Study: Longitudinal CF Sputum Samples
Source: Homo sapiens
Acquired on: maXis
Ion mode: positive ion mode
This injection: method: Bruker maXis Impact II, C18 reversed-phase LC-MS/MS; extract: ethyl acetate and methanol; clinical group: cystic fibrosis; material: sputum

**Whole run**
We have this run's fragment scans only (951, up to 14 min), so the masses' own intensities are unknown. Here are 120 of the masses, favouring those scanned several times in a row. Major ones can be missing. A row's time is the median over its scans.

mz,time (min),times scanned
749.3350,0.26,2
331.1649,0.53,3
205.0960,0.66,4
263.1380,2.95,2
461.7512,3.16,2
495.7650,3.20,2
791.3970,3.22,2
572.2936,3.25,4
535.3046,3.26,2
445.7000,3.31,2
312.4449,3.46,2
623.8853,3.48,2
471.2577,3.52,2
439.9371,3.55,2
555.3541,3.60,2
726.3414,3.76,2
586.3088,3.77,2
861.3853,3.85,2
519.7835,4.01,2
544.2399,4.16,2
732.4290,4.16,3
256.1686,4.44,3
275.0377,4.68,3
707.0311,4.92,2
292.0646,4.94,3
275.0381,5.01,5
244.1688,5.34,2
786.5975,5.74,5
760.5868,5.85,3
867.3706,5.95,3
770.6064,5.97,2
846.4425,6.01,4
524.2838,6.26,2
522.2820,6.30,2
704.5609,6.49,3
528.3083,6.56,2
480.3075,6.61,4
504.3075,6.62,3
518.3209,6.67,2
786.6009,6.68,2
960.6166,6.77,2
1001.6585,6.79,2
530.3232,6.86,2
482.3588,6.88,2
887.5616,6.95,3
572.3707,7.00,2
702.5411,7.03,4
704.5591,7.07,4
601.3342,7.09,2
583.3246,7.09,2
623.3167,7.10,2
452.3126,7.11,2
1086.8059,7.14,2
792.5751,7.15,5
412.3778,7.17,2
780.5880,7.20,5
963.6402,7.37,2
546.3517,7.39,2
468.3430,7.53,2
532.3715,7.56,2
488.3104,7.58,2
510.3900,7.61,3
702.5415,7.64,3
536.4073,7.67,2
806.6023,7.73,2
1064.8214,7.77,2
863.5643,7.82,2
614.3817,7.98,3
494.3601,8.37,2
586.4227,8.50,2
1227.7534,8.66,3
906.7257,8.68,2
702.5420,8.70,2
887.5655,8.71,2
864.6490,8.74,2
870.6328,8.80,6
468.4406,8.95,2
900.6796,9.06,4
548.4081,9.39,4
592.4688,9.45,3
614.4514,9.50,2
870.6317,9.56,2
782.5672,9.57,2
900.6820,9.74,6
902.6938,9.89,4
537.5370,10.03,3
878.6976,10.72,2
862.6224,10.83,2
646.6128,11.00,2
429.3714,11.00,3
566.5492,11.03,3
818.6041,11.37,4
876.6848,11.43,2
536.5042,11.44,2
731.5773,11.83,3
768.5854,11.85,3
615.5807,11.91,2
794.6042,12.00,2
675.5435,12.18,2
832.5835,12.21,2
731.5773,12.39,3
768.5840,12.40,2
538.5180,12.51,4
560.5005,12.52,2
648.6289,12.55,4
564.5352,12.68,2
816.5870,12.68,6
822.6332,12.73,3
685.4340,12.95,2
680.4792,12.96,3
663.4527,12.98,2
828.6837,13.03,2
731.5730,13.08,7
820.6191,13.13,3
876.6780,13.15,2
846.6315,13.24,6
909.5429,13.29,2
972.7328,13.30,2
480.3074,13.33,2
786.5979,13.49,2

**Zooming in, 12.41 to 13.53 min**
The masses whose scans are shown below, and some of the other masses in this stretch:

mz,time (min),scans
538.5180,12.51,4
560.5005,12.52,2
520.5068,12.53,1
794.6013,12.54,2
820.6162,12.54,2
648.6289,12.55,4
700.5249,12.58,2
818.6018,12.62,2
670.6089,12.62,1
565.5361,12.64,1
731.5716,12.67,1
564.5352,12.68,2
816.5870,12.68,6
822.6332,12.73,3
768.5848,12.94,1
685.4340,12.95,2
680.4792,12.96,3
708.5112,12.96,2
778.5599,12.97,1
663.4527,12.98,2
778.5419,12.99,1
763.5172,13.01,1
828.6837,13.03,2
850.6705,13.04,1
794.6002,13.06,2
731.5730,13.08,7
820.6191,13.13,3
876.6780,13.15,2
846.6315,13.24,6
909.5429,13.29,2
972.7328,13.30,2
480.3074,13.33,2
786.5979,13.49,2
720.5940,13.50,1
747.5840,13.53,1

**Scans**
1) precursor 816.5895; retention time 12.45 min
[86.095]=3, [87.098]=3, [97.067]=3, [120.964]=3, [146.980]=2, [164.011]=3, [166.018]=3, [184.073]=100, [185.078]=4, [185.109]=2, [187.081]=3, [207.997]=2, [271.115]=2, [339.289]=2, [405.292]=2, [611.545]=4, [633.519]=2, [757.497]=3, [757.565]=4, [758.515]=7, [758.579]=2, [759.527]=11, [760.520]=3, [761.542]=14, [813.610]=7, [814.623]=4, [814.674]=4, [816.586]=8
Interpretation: Assigned ions: 761.542 C45H78O7P+, 759.527 C45H76O7P+. Tentatively the lipid PC O-40:7;O (C48H84NO8P, [M+H-H2O]+). (p = 0.55)

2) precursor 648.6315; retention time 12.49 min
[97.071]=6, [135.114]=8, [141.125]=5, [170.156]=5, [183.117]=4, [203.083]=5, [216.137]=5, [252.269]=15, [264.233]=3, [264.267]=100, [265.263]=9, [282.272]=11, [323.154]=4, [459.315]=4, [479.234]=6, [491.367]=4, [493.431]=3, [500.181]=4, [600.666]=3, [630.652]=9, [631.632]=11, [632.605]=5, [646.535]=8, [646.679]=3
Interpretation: Tentatively the lipid Cer 42:2;O2 (C42H81NO3, [M+H]+). This scan alone may not settle the call. (p = 0.57)

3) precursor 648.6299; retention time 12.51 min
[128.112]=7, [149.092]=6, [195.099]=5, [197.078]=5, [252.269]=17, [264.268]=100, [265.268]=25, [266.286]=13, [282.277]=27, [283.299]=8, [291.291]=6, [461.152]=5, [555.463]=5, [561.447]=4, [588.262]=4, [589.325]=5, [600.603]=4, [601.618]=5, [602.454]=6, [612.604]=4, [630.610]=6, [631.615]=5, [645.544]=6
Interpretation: Fragment formulas: 282.277 C18H36NO+, 264.268 C18H34N+. Level 3: Cer 18:1;O2/24:1 | C42H81NO3 | [M+H]+.

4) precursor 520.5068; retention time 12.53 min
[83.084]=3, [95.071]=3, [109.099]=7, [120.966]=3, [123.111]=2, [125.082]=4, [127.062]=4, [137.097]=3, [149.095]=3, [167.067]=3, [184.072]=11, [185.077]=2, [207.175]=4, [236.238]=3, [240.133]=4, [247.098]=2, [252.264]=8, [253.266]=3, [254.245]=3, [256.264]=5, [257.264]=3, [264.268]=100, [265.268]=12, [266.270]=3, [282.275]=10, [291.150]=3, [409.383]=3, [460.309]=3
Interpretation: Assigned ions: 282.275 C18H36NO+, 264.268 C18H34N+. Level 3: Cer 18:1;O2/16:0 | C34H67NO3 | [M+H-H2O]+.

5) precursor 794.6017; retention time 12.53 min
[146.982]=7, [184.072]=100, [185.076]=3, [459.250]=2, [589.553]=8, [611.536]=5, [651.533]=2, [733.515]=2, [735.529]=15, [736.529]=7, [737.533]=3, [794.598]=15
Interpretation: Tentatively the lipid PC O-38:5 (C46H84NO7P, [M+H]+). This scan alone may not settle the call. (p = 0.66)

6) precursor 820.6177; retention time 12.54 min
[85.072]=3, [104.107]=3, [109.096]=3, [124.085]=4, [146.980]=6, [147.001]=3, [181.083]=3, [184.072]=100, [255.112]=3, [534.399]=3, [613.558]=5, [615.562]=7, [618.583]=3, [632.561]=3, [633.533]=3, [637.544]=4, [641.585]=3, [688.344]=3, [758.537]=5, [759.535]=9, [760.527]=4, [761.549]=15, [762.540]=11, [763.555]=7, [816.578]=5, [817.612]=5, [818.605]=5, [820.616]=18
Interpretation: Assigned ions: 762.540 C44H77NO7P+, 615.562 C41H75O3+. Likely formula C48H86NO7P ([M+H]+, ion C48H87NO7P+). (p = 0.74)

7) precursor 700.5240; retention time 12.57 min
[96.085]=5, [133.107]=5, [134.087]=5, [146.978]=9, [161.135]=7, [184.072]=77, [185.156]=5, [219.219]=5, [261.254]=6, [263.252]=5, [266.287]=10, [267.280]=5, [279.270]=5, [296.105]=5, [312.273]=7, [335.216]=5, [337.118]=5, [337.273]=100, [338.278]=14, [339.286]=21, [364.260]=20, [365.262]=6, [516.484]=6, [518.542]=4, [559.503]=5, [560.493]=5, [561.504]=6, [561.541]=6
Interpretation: Peaks explained: 559.503 C37H67O3+, 339.286 C21H39O3+, 261.254 C19H33+. Ion formula C39H75NO7P+; adduct and structure open. (p = 0.98) Class: Glycerophospholipids.

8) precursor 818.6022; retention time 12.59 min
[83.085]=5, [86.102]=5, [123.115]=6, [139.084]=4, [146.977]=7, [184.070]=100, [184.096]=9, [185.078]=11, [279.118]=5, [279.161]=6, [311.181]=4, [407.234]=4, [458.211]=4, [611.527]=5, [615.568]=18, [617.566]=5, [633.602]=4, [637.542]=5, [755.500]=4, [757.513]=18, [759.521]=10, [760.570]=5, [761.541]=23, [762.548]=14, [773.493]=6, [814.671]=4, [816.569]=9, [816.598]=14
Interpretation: Precursor loses C3H9N to 759.521. Fragments: 761.541 C45H78O7P+, 759.521 C45H76O7P+, 615.568 C41H75O3+, 185.078 C9H13O4+. Tentative composition C48H85NO7P+.

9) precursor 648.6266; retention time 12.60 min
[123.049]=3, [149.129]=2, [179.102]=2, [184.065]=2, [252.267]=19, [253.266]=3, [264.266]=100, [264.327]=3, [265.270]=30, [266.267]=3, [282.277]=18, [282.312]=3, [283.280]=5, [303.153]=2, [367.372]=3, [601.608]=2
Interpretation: Peaks explained: 264.266 C18H34N+, 252.267 C17H34N+. Cer 18:1;O2/24:1, C42H81NO3, [M+H]+; ceramide by its class-specific fragments. Double-bond positions are not determined.

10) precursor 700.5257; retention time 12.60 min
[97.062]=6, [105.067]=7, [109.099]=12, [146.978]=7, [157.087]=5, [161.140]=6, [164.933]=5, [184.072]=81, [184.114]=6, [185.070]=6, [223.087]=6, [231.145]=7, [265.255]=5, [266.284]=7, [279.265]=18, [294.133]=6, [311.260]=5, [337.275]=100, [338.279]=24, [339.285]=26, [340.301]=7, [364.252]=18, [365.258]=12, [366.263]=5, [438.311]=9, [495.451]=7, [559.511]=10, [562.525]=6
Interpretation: Fragments: 339.285 C21H39O3+, 279.265 C19H35O+, 109.099 C8H13+. Ion formula C39H75NO7P+; adduct and structure open. (p = 0.98)

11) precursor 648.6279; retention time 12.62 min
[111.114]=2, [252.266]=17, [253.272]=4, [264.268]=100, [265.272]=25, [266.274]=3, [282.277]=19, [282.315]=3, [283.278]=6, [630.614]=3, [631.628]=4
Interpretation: Assigned ions: 282.277 C18H36NO+, 264.268 C18H34N+, 252.266 C17H34N+. Fragments are those of a ceramide. Mass fits Cer 18:1;O2/24:1, C42H81NO3, as [M+H]+. Double-bond positions are not determined.

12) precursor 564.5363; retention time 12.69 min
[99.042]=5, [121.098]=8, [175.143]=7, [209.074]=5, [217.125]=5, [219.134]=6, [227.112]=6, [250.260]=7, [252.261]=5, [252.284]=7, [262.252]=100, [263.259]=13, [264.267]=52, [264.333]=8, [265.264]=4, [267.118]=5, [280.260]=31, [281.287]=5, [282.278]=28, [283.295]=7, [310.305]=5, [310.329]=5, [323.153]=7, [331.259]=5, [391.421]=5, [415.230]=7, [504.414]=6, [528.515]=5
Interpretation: Assigned ions: 283.295 C19H39O+, 282.278 C18H36NO+, 280.260 C18H34NO+, 264.267 C18H34N+, 262.252 C18H32N+, 99.042 C5H7O2+. Lipid: Cer 36:2;O2 (C36H69NO3, [M+H]+).

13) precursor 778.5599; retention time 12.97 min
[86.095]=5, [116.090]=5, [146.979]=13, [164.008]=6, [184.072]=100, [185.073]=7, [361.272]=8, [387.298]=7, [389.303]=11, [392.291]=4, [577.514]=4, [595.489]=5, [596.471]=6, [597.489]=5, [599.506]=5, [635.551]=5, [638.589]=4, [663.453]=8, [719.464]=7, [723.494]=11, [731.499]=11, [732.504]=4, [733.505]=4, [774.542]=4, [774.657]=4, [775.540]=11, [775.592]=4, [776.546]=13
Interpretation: Peaks explained: 663.453 C35H68O9P+, 389.303 C25H41O3+, 361.272 C23H37O3+. Tentatively the lipid PC 33:1;O2 (C41H80NO10P, [M+H]+). (p = 0.64)

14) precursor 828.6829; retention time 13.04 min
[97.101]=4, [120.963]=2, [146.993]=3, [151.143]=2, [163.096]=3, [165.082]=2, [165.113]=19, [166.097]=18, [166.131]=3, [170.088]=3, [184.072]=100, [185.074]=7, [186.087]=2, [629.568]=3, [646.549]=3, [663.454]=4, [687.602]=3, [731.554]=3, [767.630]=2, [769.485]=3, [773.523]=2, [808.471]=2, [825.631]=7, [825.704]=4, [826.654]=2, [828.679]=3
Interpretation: Lipid: PC O-40:2 (C48H94NO7P, [M+H]+).

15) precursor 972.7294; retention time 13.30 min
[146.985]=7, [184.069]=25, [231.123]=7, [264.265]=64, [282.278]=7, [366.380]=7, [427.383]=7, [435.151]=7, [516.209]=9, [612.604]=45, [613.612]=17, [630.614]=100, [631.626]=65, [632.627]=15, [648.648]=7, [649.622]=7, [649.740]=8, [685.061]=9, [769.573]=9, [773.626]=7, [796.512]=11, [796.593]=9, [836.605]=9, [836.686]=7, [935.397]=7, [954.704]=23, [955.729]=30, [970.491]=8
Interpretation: Assigned product ions: 769.573 C44H81O10+, 630.614 C42H80NO2+, 612.604 C42H78NO+, 264.265 C18H34N+. Lipid Hex2Cer 42:2;O2 (C54H101NO13, [M+H]+); chains and positions are not fixed. (p = 0.91)

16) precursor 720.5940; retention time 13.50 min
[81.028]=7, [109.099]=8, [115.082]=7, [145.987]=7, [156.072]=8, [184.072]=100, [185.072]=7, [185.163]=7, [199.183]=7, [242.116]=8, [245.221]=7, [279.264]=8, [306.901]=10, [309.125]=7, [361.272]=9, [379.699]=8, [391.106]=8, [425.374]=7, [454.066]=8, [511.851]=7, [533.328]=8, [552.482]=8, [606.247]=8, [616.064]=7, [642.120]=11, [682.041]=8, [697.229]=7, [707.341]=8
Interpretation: Likely formula C40H82NO7P ([M+H]+, ion C40H83NO7P+). This scan alone may not settle the call. (p = 0.76)

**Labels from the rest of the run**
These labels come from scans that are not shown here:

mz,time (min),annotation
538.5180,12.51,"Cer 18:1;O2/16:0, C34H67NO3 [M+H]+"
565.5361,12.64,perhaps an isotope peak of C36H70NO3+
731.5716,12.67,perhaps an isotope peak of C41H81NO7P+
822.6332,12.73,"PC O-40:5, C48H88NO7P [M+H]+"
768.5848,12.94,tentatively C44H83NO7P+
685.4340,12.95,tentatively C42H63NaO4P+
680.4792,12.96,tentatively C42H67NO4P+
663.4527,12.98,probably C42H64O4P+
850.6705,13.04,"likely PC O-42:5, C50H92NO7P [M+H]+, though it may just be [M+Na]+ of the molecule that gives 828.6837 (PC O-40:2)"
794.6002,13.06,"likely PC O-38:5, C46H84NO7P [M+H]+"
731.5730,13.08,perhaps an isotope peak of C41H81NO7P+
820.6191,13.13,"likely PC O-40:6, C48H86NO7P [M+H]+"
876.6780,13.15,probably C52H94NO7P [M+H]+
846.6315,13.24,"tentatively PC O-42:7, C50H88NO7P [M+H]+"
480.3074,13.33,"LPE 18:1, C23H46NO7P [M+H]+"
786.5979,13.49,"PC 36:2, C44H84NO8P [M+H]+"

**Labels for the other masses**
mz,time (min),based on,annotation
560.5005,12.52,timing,probably [M+Na]+ of the molecule that gives 538.5180 (Cer 18:1;O2/16:0)
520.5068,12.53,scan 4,"Cer 18:1;O2/16:0, C34H67NO3 [M+H-H2O]+"
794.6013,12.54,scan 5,"tentatively PC O-38:5, C46H84NO7P [M+H]+"
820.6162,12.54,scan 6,probably C48H86NO7P [M+H]+
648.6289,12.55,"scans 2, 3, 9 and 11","Cer 18:1;O2/24:1, C42H81NO3 [M+H]+"
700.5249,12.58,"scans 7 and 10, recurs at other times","C39H75NO7P+ (perhaps background, or a peak's tail)"
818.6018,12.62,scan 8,tentatively C48H85NO7P+
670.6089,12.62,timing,probably [M+Na]+ of the molecule that gives 648.6289 (Cer 18:1;O2/24:1)
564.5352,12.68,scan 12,"Cer 36:2;O2, C36H69NO3 [M+H]+"
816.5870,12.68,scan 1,"tentatively PC O-40:7;O, C48H84NO8P [M+H-H2O]+"
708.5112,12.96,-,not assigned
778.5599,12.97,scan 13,"tentatively PC 33:1;O2, C41H80NO10P [M+H]+"
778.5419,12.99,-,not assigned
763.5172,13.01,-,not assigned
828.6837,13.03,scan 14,"PC O-40:2, C48H94NO7P [M+H]+"
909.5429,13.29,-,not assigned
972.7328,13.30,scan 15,"Hex2Cer 42:2;O2, C54H101NO13 [M+H]+"
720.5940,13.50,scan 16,probably C40H82NO7P [M+H]+
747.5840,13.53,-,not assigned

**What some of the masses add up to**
- At 12.51 min, 2 masses probably come from one molecule, Cer 18:1;O2/16:0 (C34H67NO3): 538.5180 [M+H]+ and 560.5005 [M+Na]+.
- At 12.55 min, 2 masses probably come from one molecule, Cer 18:1;O2/24:1 (C42H81NO3): 648.6289 [M+H]+ and 670.6089 [M+Na]+.